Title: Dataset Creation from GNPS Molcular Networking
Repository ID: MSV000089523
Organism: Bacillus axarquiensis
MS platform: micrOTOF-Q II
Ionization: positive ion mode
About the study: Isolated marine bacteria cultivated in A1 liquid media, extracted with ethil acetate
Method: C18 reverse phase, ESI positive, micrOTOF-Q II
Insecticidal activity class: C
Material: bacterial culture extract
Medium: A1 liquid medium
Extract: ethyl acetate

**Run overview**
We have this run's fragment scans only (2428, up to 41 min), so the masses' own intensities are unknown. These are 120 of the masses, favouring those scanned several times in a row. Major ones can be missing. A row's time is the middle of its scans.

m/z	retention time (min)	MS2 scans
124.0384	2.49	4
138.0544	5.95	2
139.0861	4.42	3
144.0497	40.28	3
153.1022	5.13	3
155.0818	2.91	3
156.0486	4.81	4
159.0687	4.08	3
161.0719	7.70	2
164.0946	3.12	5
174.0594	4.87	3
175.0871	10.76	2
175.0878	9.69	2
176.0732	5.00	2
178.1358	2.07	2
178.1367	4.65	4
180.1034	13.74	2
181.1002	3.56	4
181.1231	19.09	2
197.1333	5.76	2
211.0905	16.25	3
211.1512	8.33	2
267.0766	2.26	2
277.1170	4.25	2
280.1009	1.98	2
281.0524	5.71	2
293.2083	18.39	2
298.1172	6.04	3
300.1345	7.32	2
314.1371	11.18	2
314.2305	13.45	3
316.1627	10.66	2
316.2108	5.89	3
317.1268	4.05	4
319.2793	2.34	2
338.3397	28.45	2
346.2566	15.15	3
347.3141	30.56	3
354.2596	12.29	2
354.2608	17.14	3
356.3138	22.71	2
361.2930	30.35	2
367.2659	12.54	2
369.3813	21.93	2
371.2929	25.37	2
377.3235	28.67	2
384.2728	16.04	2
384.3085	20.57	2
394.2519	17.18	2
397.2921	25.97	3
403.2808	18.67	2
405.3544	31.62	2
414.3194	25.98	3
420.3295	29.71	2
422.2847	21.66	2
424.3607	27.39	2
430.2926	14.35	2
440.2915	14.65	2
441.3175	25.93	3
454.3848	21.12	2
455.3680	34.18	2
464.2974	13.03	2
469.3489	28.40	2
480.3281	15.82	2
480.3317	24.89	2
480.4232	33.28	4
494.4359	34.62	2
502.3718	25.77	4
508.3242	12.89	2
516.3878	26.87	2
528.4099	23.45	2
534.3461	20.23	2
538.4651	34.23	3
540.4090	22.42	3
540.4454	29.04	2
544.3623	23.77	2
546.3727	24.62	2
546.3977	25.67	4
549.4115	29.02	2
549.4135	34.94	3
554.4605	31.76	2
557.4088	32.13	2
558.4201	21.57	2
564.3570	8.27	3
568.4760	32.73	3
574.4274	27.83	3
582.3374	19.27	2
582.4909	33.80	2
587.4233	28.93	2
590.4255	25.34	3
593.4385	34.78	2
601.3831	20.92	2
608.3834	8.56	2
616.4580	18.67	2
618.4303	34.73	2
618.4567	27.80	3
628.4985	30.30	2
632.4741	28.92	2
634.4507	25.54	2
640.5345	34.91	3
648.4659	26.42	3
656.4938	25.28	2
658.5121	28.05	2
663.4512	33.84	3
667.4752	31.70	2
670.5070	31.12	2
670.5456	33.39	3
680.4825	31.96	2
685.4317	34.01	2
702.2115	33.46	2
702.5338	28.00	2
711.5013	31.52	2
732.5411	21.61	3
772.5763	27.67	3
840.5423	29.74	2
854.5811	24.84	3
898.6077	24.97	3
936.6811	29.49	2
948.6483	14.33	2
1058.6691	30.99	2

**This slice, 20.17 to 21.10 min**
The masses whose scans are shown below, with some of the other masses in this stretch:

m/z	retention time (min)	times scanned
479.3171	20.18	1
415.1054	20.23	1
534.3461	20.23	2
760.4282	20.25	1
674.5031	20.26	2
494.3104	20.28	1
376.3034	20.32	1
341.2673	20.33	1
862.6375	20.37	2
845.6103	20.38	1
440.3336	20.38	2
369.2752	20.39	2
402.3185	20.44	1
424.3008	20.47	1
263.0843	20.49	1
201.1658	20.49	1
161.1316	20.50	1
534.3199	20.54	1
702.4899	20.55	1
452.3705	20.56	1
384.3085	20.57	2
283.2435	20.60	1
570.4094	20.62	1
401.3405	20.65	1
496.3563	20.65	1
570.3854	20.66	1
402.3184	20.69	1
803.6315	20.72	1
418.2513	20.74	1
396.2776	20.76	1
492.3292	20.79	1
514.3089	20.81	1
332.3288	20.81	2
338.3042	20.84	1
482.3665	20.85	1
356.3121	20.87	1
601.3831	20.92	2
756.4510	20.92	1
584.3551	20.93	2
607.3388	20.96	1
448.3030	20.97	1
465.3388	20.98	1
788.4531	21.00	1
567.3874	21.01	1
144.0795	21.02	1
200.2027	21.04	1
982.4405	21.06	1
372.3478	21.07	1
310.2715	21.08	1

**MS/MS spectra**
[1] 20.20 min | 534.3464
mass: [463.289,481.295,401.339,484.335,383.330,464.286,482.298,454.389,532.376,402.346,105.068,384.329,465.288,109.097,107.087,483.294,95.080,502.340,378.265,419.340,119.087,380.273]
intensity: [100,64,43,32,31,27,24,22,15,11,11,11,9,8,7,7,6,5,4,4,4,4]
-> Ion formula C27H52NO7S+; adduct and structure open. Confidence 0.99. Likely class: Steroids and steroid derivatives.
Annotated peaks:
- 481.295 = C27H45O5S+ (2 H2O + NH3 lost)
- 464.286 = C26H42NO4S+
- 463.289 = C27H43O4S+
- 454.389 = C27H52NO4+ (SO3 lost)
- 401.339 = C24H49O2S+
- 384.329 = C23H46NOS+
- 383.330 = C24H47OS+
- 378.265 = C19H40NO4S+
- 119.087 = C6H15S+
- 105.068 = C8H9+

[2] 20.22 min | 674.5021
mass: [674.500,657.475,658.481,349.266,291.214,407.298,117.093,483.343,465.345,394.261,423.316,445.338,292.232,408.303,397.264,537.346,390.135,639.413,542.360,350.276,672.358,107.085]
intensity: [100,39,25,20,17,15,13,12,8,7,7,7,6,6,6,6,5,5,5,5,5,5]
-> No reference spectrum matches. Formula candidates: C39H68N3O6+, score 0.16. Neutral losses: NH3 to 657.475.

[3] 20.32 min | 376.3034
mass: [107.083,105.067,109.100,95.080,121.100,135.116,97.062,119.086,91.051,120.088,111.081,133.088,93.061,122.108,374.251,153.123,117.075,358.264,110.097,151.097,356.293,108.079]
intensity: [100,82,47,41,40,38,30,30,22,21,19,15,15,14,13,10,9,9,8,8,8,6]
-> Ion formula probably C20H42NO5+. Confidence 0.59.
Annotated peaks:
- 151.097 = C6H15O4+
- 135.116 = C10H15+
- 121.100 = C9H13+
- 119.086 = C9H11+
- 111.081 = C7H11O+
- 109.100 = C8H13+
- 107.083 = C8H11+

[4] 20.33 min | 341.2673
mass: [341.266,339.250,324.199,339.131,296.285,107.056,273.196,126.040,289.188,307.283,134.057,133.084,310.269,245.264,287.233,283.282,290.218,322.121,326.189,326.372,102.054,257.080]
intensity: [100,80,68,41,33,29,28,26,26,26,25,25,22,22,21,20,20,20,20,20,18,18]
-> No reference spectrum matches. No formula scored well. Fragments with one fitting formula: 102.054 C4H8NO2+.

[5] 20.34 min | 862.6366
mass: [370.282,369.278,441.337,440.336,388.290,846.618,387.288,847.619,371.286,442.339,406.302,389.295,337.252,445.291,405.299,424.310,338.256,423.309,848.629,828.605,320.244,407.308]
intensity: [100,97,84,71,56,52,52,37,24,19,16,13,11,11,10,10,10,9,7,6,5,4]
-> Tentatively Cholic Acid, Methyl Ester, COC(=O)CCC(C)C1CCC2C3C(O)CC4CC(O)CCC4(C)C3CC(O)C12C or a related isomer (C25H42O5, [2M+NH4]+). Confidence 0.68. Likely class: Steroids and steroid derivatives. Another ion of the same compound would help confirm this.
Annotated peaks:
- 848.629 = C49H86NO10+ (CH2 lost)
- 440.336 = C25H46NO5+
- 423.309 = C25H43O5+
- 405.299 = C25H41O4+
- 387.288 = C25H39O3+
- 369.278 = C25H37O2+
- 337.252 = C24H33O+
- 320.244 = C16H34NO5+

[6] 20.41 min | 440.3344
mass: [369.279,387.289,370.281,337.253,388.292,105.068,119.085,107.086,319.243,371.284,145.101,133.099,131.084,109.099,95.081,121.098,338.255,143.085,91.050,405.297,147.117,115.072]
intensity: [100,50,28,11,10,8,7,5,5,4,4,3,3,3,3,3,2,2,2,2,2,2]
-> Elutes with scan 5, and the two masses fit one molecule, C25H42O5, as [2M+NH4]+ there and [M+NH4]+ here. C25H42O5, [M+NH4]+: Cholic Acid, Methyl Ester or an isomer (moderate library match). COC(=O)CCC(C)C1CCC2C3C(O)CC4CC(O)CCC4(C)C3CC(O)C12C.
Annotated peaks:
- 387.289 = C25H39O3+ (2 H2O + NH3 lost)
- 369.279 = C25H37O2+
- 337.253 = C24H33O+
- 319.243 = C17H35O5+

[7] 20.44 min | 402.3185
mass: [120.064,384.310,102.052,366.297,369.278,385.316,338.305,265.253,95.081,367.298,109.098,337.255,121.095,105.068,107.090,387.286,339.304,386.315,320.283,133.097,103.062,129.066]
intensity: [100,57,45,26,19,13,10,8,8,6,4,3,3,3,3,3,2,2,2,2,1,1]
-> Likely formula C22H43NO5 ([M+H]+, ion C22H44NO5+). Confidence 0.97. Likely class: Carboxylic acids and derivatives.
Annotated peaks:
- 384.310 = C22H42NO4+ (H2O lost)
- 366.297 = C22H40NO3+ (2 H2O lost)
- 338.305 = C21H40NO2+ (CH2O2 + H2O lost)
- 265.253 = C18H33O+
- 120.064 = C4H10NO3+

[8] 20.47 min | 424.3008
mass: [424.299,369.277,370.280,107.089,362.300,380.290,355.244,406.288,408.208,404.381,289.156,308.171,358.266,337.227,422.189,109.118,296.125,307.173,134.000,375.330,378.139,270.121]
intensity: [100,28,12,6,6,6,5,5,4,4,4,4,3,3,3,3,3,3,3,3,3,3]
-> Appears at about the same time as scan 7, and together they fit one molecule, C22H43NO5, as [M+H]+ there and [M+Na]+ here. So this ion is probably C22H43NNaO5+.

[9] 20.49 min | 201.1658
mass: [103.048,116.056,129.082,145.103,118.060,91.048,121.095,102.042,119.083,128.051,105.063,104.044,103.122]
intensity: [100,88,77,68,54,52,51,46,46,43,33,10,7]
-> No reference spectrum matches. No formula scored well. Neutral losses: C4H8 to 145.103. Fragments with one fitting formula: 103.122 C5H15N2+.

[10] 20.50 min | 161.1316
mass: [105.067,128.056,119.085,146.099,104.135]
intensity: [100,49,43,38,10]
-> Ion formula probably C12H17+. Some main peaks are unassigned, so the spectrum may be mixed.

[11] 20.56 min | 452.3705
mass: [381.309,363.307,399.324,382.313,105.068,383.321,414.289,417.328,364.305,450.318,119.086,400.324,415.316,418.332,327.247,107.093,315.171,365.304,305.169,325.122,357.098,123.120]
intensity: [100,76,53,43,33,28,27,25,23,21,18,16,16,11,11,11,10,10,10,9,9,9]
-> Ion formula probably C27H50NO4+. Confidence 0.76. Likely class: Steroids and steroid derivatives.
Annotated peaks:
- 400.324 = C26H42NO2+
- 399.324 = C27H43O2+ (2 H2O + NH3 lost)
- 381.309 = C27H41O+
- 365.304 = C23H41O3+ (C4H9NO lost)
- 363.307 = C27H39+
- 119.086 = C9H11+
- 105.068 = C8H9+

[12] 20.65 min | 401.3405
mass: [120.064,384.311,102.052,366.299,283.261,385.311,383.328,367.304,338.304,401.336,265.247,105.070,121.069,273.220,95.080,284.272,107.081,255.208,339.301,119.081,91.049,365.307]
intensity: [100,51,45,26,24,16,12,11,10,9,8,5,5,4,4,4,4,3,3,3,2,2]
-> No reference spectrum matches. No formula scored well. Neutral losses: NH3 to 384.311, H2O to 383.328. Fragments with one fitting formula: 120.064 C4H10NO3+.

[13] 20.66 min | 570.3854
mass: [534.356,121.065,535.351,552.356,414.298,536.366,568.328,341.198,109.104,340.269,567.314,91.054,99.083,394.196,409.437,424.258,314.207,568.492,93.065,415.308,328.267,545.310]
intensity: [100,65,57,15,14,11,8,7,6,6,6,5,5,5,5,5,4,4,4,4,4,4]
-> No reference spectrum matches. No formula scored well. Neutral losses: H2O + NH3 to 535.351. Fragments with one fitting formula: 91.054 C7H7+.

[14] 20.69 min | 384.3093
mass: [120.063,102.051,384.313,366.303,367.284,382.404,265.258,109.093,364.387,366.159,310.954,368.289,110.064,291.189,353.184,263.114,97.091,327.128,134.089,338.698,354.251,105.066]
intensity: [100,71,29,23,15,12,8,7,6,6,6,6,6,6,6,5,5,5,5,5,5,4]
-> Ion formula C22H42NO4+; adduct and structure open. Confidence 0.98. Likely class: Carboxylic acids and derivatives.
Annotated peaks:
- 384.313 = C22H42NO4+ precursor
- 367.284 = C22H39O4+ (NH3 lost)
- 120.063 = C4H10NO3+

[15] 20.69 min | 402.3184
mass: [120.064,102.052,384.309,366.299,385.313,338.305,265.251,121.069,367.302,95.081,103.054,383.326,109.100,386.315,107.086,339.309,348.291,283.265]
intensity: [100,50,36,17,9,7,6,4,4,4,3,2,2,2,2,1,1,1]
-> Ion formula C22H44NO5+; adduct and structure open. Confidence 1.00.
Annotated peaks:
- 384.309 = C22H42NO4+ (H2O lost)
- 366.299 = C22H40NO3+ (2 H2O lost)
- 338.305 = C21H40NO2+ (CH2O2 + H2O lost)
- 265.251 = C18H33O+
- 120.064 = C4H10NO3+

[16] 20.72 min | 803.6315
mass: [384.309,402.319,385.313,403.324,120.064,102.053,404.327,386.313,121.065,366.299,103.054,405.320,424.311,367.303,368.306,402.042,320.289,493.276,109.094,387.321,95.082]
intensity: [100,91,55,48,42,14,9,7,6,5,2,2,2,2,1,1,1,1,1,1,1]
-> Ion formula C44H87N2O10+; adduct and structure open. Confidence 0.91. Likely class: Carboxylic acids and derivatives. Another ion of the same compound would help confirm this.
Annotated peaks:
- 402.319 = C22H44NO5+
- 385.313 = C26H41O2+
- 384.309 = C22H42NO4+
- 366.299 = C22H40NO3+
- 120.064 = C4H10NO3+
- 102.053 = C4H8NO2+

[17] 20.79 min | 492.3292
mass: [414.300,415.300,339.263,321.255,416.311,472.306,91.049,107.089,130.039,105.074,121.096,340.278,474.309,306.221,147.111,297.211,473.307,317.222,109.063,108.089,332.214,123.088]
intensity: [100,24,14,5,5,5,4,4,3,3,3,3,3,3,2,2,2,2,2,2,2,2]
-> Likely formula C28H45NO6 ([M+H]+, ion C28H46NO6+). Confidence 0.94.
Annotated peaks:
- 415.300 = C23H43O6+ (C5H3N lost)
- 414.300 = C26H40NO3+ (C2H6O3 lost)
- 339.263 = C24H35O+
Structure candidates for C28H45NO6 [M+H]+, most likely first:
- 9% CC(=O)OC1CCC2(C)C(CCC3C2CC(O)C2(C)C(C(C)CCC(=O)NCC(=O)O)CCC32)C1 (in silico)
- 3% CC(=O)OC1CCC2(C)C(C1)CC(O)C1C2CCC2(C)C(C(C)CCC(=O)NCC(=O)O)CCC12 (in silico)
- 88% none of these

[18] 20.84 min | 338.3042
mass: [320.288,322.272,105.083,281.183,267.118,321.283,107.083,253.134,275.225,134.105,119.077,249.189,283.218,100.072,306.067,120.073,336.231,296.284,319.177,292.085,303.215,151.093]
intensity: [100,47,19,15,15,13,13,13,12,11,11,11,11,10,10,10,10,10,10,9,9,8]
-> Ion formula probably C21H40NO2+. Another ion of the same compound would help confirm this. Some main peaks are unassigned, so the spectrum may be mixed.

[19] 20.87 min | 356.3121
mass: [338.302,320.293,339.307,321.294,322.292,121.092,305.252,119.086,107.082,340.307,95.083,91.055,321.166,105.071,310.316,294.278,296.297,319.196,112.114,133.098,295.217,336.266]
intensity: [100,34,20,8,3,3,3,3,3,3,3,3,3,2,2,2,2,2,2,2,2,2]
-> Likely formula C21H41NO3 ([M+H]+, ion C21H42NO3+). Confidence 0.82.
Annotated peaks:
- 338.302 = C21H40NO2+ (H2O lost)
- 320.293 = C21H38NO+ (2 H2O lost)

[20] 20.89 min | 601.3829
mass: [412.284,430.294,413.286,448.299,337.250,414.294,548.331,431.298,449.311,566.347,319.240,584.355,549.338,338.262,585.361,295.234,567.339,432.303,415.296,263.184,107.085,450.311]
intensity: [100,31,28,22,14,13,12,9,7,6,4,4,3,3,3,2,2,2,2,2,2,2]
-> Likely formula C34H49NO7 ([M+NH4]+, ion C34H53N2O7+). Confidence 0.97.
Annotated peaks:
- 584.355 = C34H50NO7+ (NH3 lost)
- 566.347 = C34H48NO6+ (H2O + NH3 lost)
- 548.331 = C34H46NO5+ (2 H2O + NH3 lost)
- 448.299 = C26H42NO5+
- 430.294 = C26H40NO4+
- 412.284 = C26H38NO3+
Structure candidates for C34H49NO7 [M+NH4]+, most likely first:
- 9% CC(CCC(=O)NCC(=O)O)C1CCC2C3C(O)CC4CC(OC(=O)Cc5ccccc5)CCC4(C)C3CC(O)C12C (in silico)
- 5% CC(CCC(=O)NCC(=O)O)C1CCC2C3C(O)CC4CC(O)CCC4(C)C3CC(OC(=O)Cc3ccccc3)C12C (in silico)
- 86% none of these

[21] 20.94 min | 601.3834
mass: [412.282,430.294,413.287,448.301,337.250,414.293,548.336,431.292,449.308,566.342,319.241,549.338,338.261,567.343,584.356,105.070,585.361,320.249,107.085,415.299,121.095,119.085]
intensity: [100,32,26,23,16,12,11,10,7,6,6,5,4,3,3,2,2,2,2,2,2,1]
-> Likely formula C34H49NO7 ([M+NH4]+, ion C34H53N2O7+). Confidence 0.97. Likely class: Steroids and steroid derivatives.
Annotated peaks:
- 566.342 = C34H48NO6+ (H2O + NH3 lost)
- 548.336 = C34H46NO5+ (2 H2O + NH3 lost)
- 448.301 = C26H42NO5+
- 431.292 = C25H39N2O4+
- 430.294 = C26H40NO4+
- 412.282 = C26H38NO3+
- 319.241 = C24H31+
Structure candidates for C34H49NO7 [M+NH4]+, most likely first:
- 9% CC(CCC(=O)NCC(=O)O)C1CCC2C3C(O)CC4CC(OC(=O)Cc5ccccc5)CCC4(C)C3CC(O)C12C (in silico)
- 5% CC(CCC(=O)NCC(=O)O)C1CCC2C3C(O)CC4CC(O)CCC4(C)C3CC(OC(=O)Cc3ccccc3)C12C (in silico)
- 86% none of these

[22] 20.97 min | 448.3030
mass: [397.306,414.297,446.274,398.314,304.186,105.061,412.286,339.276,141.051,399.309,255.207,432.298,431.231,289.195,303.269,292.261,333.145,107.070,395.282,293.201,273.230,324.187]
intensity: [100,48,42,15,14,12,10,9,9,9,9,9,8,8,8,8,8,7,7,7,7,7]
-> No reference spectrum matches. No formula scored well. Neutral losses: 2 H2O to 412.286. Fragments with one fitting formula: 107.070 C4H11O3+.

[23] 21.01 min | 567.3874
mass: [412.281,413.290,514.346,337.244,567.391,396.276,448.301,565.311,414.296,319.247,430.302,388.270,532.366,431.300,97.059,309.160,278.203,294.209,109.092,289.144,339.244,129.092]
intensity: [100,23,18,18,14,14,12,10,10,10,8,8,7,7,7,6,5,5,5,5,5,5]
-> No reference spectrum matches. No formula scored well.

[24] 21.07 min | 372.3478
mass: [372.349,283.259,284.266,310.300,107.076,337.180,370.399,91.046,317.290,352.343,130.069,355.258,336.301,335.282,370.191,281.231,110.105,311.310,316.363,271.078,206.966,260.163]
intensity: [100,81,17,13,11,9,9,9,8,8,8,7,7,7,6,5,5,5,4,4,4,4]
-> Ion formula probably C22H46NO3+. A better scan would help confirm this. Confidence 0.62.
Annotated peaks:
- 372.349 = C22H46NO3+ precursor
- 283.259 = C18H35O2+ (C4H11NO lost)

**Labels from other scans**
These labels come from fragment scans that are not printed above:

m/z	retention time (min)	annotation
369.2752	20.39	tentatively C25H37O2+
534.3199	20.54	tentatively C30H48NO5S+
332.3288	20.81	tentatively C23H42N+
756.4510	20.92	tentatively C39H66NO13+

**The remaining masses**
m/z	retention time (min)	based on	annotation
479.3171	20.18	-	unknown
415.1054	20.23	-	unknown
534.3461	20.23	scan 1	C27H52NO7S+
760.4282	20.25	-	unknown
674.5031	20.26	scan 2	unknown
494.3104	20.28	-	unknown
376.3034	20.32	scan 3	tentatively C20H42NO5+
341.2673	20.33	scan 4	unknown
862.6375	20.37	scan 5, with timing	probably [2M+NH4]+ of the molecule that gives 440.3336 (tentatively Cholic Acid, Methyl Ester or an isomer)
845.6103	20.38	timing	probably [2M+H]+ of the molecule that gives 440.3336 (tentatively Cholic Acid, Methyl Ester or an isomer)
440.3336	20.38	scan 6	tentatively Cholic Acid, Methyl Ester or an isomer, C25H42O5 [M+NH4]+
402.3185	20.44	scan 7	probably C22H43NO5 [M+H]+
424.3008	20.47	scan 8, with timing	probably [M+Na]+ of the molecule that gives 402.3185 (C22H43NO5)
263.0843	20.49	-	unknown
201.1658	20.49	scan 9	unknown
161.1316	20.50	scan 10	tentatively C12H17+ (the spectrum may be mixed)
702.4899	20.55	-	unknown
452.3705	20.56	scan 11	tentatively C27H50NO4+
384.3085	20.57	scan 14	C22H42NO4+
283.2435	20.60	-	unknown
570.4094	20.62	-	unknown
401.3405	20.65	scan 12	unknown
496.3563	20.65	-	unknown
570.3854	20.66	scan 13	unknown
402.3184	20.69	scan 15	C22H44NO5+
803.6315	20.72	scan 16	probably C44H87N2O10+
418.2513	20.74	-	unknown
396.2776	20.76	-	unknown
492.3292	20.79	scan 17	probably C28H45NO6 [M+H]+
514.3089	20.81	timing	probably [M+Na]+ of the molecule that gives 492.3292 (C28H45NO6)
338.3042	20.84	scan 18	tentatively C21H40NO2+ (the spectrum may be mixed)
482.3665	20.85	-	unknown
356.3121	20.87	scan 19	probably C21H41NO3 [M+H]+
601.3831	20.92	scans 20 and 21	probably C34H49NO7 [M+NH4]+
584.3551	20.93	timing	probably [M+H]+ of the molecule that gives 601.3831 (C34H49NO7)
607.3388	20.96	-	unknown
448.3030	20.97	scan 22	unknown
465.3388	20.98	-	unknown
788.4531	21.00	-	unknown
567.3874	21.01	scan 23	unknown
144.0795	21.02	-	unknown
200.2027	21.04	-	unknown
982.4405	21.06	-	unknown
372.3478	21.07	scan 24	tentatively C22H46NO3+
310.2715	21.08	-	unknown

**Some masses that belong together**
- At 20.38 min, 3 masses probably come from one molecule, tentatively Cholic Acid, Methyl Ester or an isomer (C25H42O5): 440.3336 [M+NH4]+, 845.6103 [2M+H]+ and 862.6375 [2M+NH4]+.
- At 20.44 min, 2 masses probably come from one molecule, C22H43NO5: 402.3185 [M+H]+ and 424.3008 [M+Na]+.
- At 20.79 min, 2 masses probably come from one molecule, C28H45NO6: 492.3292 [M+H]+ and 514.3089 [M+Na]+.
- At 20.92 min, 2 masses probably come from one molecule, C34H49NO7: 601.3831 [M+NH4]+ and 584.3551 [M+H]+.